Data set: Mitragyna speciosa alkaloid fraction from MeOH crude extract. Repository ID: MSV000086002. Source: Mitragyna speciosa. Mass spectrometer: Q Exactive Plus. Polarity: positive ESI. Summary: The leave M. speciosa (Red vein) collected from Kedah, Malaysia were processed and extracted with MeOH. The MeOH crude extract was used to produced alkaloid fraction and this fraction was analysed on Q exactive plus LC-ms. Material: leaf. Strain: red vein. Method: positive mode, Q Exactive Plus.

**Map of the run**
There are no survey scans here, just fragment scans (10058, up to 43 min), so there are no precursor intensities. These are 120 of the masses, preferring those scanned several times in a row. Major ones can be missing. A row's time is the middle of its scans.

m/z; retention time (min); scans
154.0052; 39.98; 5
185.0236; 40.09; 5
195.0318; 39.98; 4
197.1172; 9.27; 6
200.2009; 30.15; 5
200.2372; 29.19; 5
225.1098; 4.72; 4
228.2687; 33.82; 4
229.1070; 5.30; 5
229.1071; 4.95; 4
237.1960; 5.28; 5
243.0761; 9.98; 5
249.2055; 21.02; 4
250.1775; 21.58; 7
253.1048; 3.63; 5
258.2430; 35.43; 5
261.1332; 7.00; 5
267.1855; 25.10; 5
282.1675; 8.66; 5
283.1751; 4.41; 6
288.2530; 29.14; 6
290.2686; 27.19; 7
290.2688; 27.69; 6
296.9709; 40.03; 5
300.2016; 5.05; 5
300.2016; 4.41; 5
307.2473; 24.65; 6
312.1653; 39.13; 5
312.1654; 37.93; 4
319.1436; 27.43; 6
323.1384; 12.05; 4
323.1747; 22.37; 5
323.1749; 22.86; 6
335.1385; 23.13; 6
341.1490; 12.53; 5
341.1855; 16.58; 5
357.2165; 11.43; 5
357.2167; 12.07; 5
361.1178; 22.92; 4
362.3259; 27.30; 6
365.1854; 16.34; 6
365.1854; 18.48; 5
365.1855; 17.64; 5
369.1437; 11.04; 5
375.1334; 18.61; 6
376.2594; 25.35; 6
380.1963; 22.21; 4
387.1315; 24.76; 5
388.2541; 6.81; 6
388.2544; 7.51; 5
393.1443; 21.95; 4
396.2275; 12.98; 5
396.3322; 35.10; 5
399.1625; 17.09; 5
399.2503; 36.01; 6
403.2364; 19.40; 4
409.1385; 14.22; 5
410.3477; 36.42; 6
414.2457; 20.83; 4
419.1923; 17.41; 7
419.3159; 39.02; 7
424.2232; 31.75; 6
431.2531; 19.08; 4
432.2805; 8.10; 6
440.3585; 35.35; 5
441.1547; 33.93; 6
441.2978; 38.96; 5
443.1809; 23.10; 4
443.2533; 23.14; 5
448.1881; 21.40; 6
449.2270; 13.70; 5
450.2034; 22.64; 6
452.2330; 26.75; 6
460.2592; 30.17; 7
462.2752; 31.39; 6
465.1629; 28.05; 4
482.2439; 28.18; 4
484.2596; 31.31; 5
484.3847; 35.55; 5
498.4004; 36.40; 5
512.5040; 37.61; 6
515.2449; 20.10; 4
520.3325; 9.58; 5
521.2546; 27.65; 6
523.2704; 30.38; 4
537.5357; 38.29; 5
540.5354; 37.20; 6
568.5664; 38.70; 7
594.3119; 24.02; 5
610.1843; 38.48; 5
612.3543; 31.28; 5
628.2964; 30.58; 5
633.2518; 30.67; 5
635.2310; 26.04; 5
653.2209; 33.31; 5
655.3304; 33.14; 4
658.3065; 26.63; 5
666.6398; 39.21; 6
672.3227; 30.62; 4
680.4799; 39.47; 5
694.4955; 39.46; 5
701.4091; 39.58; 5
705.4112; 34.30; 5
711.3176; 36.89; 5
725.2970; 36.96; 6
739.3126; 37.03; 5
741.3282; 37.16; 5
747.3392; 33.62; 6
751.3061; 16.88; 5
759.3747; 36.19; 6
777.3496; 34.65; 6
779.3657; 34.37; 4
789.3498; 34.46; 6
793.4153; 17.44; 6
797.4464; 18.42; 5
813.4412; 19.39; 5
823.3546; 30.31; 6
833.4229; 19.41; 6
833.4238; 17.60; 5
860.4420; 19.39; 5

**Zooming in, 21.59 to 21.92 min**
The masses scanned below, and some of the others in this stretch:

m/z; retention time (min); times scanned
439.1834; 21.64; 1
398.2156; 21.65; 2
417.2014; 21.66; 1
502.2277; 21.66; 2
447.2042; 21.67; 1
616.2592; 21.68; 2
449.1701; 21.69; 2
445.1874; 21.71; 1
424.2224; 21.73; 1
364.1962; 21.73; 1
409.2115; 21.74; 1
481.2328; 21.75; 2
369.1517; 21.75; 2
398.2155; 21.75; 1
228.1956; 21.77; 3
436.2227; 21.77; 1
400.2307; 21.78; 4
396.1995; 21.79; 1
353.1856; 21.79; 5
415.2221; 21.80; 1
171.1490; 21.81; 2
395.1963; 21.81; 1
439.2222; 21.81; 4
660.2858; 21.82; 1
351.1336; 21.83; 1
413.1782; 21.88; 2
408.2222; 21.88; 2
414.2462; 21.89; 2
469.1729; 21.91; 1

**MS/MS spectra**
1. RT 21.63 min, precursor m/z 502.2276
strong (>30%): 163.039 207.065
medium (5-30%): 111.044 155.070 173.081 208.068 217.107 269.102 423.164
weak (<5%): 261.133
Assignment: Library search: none. No confident formula.

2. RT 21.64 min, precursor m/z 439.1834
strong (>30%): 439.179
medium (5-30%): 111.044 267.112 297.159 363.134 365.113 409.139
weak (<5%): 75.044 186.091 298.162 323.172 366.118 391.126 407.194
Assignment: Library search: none. No confident formula. Small ions: 111.044 C6H7O2+, 75.044 C3H7O2+.

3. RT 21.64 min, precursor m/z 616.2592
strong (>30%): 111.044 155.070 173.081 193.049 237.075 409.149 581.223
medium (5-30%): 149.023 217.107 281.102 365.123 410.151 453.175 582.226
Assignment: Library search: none. No confident formula. Precursor loses H2O + NH3 to 581.223.

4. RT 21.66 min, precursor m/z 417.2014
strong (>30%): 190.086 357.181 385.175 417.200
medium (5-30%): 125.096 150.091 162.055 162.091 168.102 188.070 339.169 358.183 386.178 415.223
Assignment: Likely formula C22H28N2O6 ([M+H]+, ion C22H29N2O6+).
Peaks:
- 417.200 precursor
- 385.175 C21H25N2O5+ loss of CH4O
- 357.181 C20H25N2O4+ loss of C2H4O2
- 339.169 C20H23N2O3+ loss of C2H6O3
- 190.086 C11H12NO2+
- 188.070 C11H10NO2+
- 168.102 C9H14NO2+
- 162.091 C10H12NO+
- 162.055 C9H8NO2+
- 150.091 C9H12NO+
- 125.096 C8H13O+

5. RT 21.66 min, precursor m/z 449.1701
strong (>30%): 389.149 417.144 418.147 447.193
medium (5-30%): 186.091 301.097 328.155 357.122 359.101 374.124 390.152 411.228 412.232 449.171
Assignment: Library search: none. No confident formula. Precursor loses CH4O to 417.144, C2H4O2 to 389.149.

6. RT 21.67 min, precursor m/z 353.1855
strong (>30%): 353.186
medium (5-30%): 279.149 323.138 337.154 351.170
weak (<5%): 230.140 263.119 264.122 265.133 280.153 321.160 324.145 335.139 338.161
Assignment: Likely formula C21H24N2O3 ([M+H]+, ion C21H25N2O3+).
Peaks:
- 353.186 precursor
- 338.161 C20H22N2O3+•
- 337.154 C20H21N2O3+ loss of CH4
- 324.145 C19H20N2O3+•
- 323.138 C19H19N2O3+ loss of C2H6
- 321.160 C20H21N2O2+ loss of CH4O
- 279.149 C18H19N2O+ loss of C3H6O2
- 265.133 C17H17N2O+ loss of C4H8O2
- 263.119 C17H15N2O+ loss of C4H10O2

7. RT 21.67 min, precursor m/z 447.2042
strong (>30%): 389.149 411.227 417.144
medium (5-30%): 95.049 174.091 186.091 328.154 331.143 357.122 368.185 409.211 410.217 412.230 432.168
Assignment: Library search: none. No confident formula. Precursor loses HCl to 411.227.

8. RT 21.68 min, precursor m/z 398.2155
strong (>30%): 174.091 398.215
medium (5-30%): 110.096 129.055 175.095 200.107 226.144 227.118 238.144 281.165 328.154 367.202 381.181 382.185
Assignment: Likely formula C23H28N2O4 ([M+H]+, ion C23H29N2O4+). The selected precursor is its M+1 isotope peak.

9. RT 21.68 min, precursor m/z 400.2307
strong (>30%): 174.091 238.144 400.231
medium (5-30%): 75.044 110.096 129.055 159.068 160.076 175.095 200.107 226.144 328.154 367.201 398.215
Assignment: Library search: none. Candidate ion formulas, none certain: C20H34NO7+ 0.15. Small ions: 110.096 C7H12N+, 75.044 C3H7O2+.

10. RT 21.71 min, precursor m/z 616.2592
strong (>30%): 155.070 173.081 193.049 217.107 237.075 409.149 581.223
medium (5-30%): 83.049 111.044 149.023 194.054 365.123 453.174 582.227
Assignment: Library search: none. No confident formula. Precursor loses H2O + NH3 to 581.223. Small ions: 83.049 C5H7O+.

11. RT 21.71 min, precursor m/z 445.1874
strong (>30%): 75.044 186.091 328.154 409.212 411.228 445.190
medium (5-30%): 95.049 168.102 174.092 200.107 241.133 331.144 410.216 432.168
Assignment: Likely formula C24H29ClN2O4 ([M+H]+, ion C24H30ClN2O4+).
Peaks:
- 445.190 precursor
- 409.212 C24H29N2O4+ loss of HCl
- 328.154 C19H22NO4+
- 200.107 C13H14NO+
- 186.091 C12H12NO+
- 174.092 C11H12NO+
- 168.102 C9H14NO2+
- 95.049 C6H7O+
- 75.044 C3H7O2+

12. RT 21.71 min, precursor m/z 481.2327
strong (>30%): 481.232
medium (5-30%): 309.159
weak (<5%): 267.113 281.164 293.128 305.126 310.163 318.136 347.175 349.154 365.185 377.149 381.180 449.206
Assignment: Likely formula C27H32N2O6 ([M+H]+, ion C27H33N2O6+).
Peaks:
- 481.232 precursor
- 449.206 C26H29N2O5+ loss of CH4O
- 381.180 C22H25N2O4+
- 377.149 C22H21N2O4+
- 365.185 C22H25N2O3+
- 349.154 C21H21N2O3+
- 347.175 C22H23N2O2+
- 309.159 C19H21N2O2+
- 305.126 C16H19NO5+•
- 293.128 C18H17N2O2+
- 281.164 C18H21N2O+
- 267.113 C16H15N2O2+

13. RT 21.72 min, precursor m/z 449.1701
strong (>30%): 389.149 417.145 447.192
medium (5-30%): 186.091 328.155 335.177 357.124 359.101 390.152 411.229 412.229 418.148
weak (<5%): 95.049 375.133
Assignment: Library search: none. No confident formula. Precursor loses CH4O to 417.145, C2H4O2 to 389.149.

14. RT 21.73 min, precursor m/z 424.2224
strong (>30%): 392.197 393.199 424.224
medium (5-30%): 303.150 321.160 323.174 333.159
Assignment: Best ion formula, uncertain: C24H30N3O4+.
Peaks:
- 424.224 precursor
- 392.197 C23H26N3O3+ loss of CH4O
- 333.159 C21H21N2O2+ loss of C3H9NO2
- 323.174 C20H23N2O2+
- 321.160 C20H21N2O2+
- 303.150 C20H19N2O+

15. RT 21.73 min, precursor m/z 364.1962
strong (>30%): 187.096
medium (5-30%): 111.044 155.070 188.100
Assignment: Likely formula C16H26O8 ([M+NH4]+, ion C16H30NO8+).
Chance of each structure for C16H26O8 [M+NH4]+:
- COC(=O)CCCCC(=O)OCCOC(=O)CCCCC(=O)OC (in silico) 0.13
- COC(=O)CCCCC(=O)COCOC(=O)CCCCC(=O)OC 0.05
- none of these 0.82
Peaks:
- 187.096 C9H15O4+
- 155.070 C8H11O3+
- 111.044 C6H7O2+

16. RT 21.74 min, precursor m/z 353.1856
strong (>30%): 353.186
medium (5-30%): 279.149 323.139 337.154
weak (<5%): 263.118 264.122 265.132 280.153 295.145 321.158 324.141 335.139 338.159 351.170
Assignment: Likely formula C21H24N2O3 ([M+H]+, ion C21H25N2O3+).
Peaks:
- 353.186 precursor
- 337.154 C20H21N2O3+ loss of CH4
- 323.139 C19H19N2O3+ loss of C2H6
- 321.158 C20H21N2O2+ loss of CH4O
- 295.145 C18H19N2O2+ loss of C3H6O
- 279.149 C18H19N2O+ loss of C3H6O2
- 263.118 C17H15N2O+ loss of C4H10O2

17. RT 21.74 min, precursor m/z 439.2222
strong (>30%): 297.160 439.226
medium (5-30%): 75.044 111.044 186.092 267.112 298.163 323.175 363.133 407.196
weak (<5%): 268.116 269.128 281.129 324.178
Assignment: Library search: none. No confident formula. Precursor loses CH4O to 407.196. Small ions: 75.044 C3H7O2+.

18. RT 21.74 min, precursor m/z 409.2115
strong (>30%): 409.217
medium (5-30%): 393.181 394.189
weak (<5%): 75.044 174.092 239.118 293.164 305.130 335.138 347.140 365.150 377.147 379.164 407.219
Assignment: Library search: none. Candidate ion formulas, none certain: C24H29N2O4+ 0.32. Small ions: 75.044 C3H7O2+.

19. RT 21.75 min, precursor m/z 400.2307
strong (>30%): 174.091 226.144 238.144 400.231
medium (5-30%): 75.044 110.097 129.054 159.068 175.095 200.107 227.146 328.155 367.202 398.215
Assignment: [M+H]+ of C23H30N2O4, probably Mitragynine, CCC1CN2CCc3c([nH]c4cccc(OC)c34)C2CC1C(=COC)C(=O)OC. The selected precursor is its M+1 isotope peak.

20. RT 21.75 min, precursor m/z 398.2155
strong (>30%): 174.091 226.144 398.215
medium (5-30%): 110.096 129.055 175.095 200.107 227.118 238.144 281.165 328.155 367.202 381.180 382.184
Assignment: Likely formula C23H28N2O4 ([M+H]+, ion C23H29N2O4+). The selected precursor is its M+1 isotope peak.

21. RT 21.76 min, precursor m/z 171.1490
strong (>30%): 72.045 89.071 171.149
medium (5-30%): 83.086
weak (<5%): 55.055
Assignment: Likely formula C9H18N2O ([M+H]+, ion C9H19N2O+).
Chance of each structure for C9H18N2O [M+H]+:
- 3-Cyclohexyl-1,1-dimethylurea, CN(C)C(=O)NC1CCCCC1 0.14
- none of these 0.86
Peaks:
- 171.149 precursor
- 89.071 C3H9N2O+ loss of C6H10
- 83.086 C6H11+ loss of C3H8N2O
- 72.045 C3H6NO+ loss of C6H13N
- 55.055 C4H7+

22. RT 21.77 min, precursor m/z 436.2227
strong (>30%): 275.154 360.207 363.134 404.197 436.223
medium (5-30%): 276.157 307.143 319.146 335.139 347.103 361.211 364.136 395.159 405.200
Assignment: Best ion formula, uncertain: C25H30N3O4+.
Peaks:
- 436.223 precursor
- 404.197 C24H26N3O3+ loss of CH4O
- 363.134 C21H19N2O4+ loss of C4H11N
- 360.207 C23H26N3O+ loss of C2H4O3
- 335.139 C20H19N2O3+
- 319.146 C20H19N2O2+
- 307.143 C19H19N2O2+
- 275.154 C19H19N2+

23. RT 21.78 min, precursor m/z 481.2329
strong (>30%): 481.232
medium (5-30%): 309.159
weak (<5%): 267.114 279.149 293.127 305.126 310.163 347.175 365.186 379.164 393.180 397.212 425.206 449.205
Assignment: Likely formula C27H32N2O6 ([M+H]+, ion C27H33N2O6+).
Peaks:
- 481.232 precursor
- 425.206 C24H29N2O5+ loss of C3H4O
- 397.212 C23H29N2O4+ loss of C4H4O2
- 393.180 C23H25N2O4+ loss of C4H8O2
- 379.164 C22H23N2O4+
- 365.186 C22H25N2O3+
- 347.175 C22H23N2O2+
- 309.159 C19H21N2O2+
- 305.126 C16H19NO5+•
- 293.127 C18H17N2O2+
- 279.149 C18H19N2O+
- 267.114 C16H15N2O2+

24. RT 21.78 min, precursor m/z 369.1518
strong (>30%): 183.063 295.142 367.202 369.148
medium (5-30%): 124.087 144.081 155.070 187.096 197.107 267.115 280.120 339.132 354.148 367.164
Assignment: Appears at about the same time as scan 15, and together they fit one molecule, C16H26O8, as [M+NH4]+ there and [M+Na]+ here. Going by this scan only: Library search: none. No confident formula. Small ions: 144.081 C10H10N+.

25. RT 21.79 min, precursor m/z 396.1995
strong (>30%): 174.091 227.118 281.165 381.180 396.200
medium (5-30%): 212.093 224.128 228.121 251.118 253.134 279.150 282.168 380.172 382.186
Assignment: Likely formula C23H26N2O4 ([M+H]+, ion C23H27N2O4+). The selected precursor is its M+1 isotope peak.

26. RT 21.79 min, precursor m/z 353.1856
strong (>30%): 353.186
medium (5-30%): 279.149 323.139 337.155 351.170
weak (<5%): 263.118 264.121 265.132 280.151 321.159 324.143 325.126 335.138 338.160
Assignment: Likely formula C21H24N2O3 ([M+H]+, ion C21H25N2O3+).
Peaks:
- 353.186 precursor
- 337.155 C20H21N2O3+ loss of CH4
- 323.139 C19H19N2O3+ loss of C2H6
- 321.159 C20H21N2O2+ loss of CH4O
- 279.149 C18H19N2O+ loss of C3H6O2
- 265.132 C17H17N2O+ loss of C4H8O2
- 263.118 C17H15N2O+ loss of C4H10O2

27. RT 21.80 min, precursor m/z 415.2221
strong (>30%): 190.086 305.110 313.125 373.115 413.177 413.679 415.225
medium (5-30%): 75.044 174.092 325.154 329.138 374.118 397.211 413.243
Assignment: Best ion formula, uncertain: C23H31N2O5+. Another ion of the same compound would help confirm this.

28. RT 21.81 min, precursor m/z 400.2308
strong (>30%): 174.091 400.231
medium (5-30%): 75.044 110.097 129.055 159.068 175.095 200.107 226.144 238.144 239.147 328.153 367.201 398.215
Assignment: [M+H]+ of C23H30N2O4, probably Mitragynine, CCC1CN2CCc3c([nH]c4cccc(OC)c34)C2CC1C(=COC)C(=O)OC. The selected precursor is its M+1 isotope peak.

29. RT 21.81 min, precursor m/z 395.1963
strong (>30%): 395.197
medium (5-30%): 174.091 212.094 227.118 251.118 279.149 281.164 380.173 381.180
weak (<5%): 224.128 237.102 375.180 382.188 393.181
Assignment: Likely formula C23H26N2O4 ([M+H]+, ion C23H27N2O4+).
Peaks:
- 395.197 precursor
- 382.188 C22H26N2O4+•
- 381.180 C22H25N2O4+ loss of CH2
- 380.173 C22H24N2O4+•
- 281.164 C18H21N2O+
- 279.149 C18H19N2O+
- 251.118 C16H15N2O+
- 237.102 C15H13N2O+
- 227.118 C14H15N2O+
- 224.128 C12H18NO3+
- 212.094 C13H12N2O+•
- 174.091 C11H12NO+

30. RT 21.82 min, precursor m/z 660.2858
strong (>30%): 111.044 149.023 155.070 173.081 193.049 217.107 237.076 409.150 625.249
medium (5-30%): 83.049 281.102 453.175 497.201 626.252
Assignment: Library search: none. Candidate ion formulas, none certain: C30H46NO15+ 0.67. Top candidate: [M+NH4]+ of C30H42O15. If C30H46NO15+: peaks explained: 625.249 C30H41O14+, 497.201 C24H33O11+, 453.175 C22H29O10+, 409.150 C20H25O9+, 281.102 C14H17O6+, 237.076 C12H13O5+, 217.107 C10H17O5+, 193.049 C10H9O4+, 173.081 C8H13O4+, 155.070 C8H11O3+, 149.023 C8H5O3+, 111.044 C6H7O2+, 83.049 C5H7O+. Precursor loses H2O + NH3 to 625.249.

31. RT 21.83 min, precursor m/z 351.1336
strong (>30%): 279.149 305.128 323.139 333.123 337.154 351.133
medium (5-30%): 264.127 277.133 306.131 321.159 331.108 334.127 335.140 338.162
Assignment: Likely formula C20H18N2O4 ([M+H]+, ion C20H19N2O4+).
Peaks:
- 351.133 precursor
- 333.123 C20H17N2O3+ loss of H2O
- 323.139 C19H19N2O3+ loss of CO
- 305.128 C19H17N2O2+ loss of CH2O2
- 279.149 C18H19N2O+ loss of C2O3
- 277.133 C18H17N2O+ loss of C2H2O3
- 264.127 C17H16N2O+•

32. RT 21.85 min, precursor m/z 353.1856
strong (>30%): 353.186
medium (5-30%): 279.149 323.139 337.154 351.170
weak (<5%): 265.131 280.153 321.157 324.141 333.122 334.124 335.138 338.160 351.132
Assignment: Likely formula C21H24N2O3 ([M+H]+, ion C21H25N2O3+).
Peaks:
- 353.186 precursor
- 337.154 C20H21N2O3+ loss of CH4
- 323.139 C19H19N2O3+ loss of C2H6
- 279.149 C18H19N2O+ loss of C3H6O2

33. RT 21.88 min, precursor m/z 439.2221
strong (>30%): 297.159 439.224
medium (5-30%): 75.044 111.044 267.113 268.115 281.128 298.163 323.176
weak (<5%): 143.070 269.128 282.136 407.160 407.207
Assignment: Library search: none. Candidate ion formulas, none certain: C25H31N2O5+ 0.39. Small ions: 75.044 C3H7O2+.

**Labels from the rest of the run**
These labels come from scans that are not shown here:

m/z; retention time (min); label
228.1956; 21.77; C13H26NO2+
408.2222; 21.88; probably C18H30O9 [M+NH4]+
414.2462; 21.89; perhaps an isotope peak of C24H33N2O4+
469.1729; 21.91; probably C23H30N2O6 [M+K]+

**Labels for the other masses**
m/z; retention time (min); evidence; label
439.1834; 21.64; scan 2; no label
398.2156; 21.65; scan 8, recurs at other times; perhaps an isotope peak of C23H29N2O4+ (perhaps background, or a peak's tail)
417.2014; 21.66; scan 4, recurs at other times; probably C22H28N2O6 [M+H]+ (perhaps background, or a peak's tail)
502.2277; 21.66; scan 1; no label
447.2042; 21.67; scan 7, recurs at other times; no label (perhaps background, or a peak's tail)
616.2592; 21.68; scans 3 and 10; no label
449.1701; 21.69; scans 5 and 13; no label
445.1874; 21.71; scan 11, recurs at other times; probably C24H29ClN2O4 [M+H]+ (perhaps background, or a peak's tail)
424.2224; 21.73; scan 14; tentatively C24H30N3O4+
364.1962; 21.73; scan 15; probably C16H26O8 [M+NH4]+
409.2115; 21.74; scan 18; no label
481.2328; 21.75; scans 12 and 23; probably C27H32N2O6 [M+H]+
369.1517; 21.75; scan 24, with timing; probably [M+Na]+ of the molecule that gives 364.1962 (C16H26O8)
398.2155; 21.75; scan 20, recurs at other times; perhaps an isotope peak of C23H29N2O4+ (perhaps background, or a peak's tail)
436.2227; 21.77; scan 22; tentatively C25H30N3O4+
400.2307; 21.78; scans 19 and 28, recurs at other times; perhaps an isotope peak of C23H31N2O4+ (perhaps background, or a peak's tail)
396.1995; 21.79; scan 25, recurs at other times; perhaps an isotope peak of C23H27N2O4+ (perhaps background, or a peak's tail)
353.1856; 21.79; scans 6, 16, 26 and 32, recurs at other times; probably C21H24N2O3 [M+H]+ (perhaps background, or a peak's tail)
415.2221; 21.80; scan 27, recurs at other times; tentatively C23H31N2O5+ (perhaps background, or a peak's tail)
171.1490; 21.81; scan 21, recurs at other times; probably C9H18N2O [M+H]+ (perhaps background, or a peak's tail)
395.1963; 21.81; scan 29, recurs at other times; probably C23H26N2O4 [M+H]+ (perhaps background, or a peak's tail)
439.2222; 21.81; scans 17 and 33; no label
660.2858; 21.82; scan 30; no label
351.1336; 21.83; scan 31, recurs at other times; probably C20H18N2O4 [M+H]+ (perhaps background, or a peak's tail)
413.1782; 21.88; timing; probably [M+Na]+ of the molecule that gives 408.2222 (C18H30O9)

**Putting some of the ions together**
- At 21.73 min, 2 masses probably come from one molecule, C16H26O8: 364.1962 [M+NH4]+ and 369.1517 [M+Na]+.
- At 21.88 min, 2 masses probably come from one molecule, C18H30O9: 408.2222 [M+NH4]+ and 413.1782 [M+Na]+.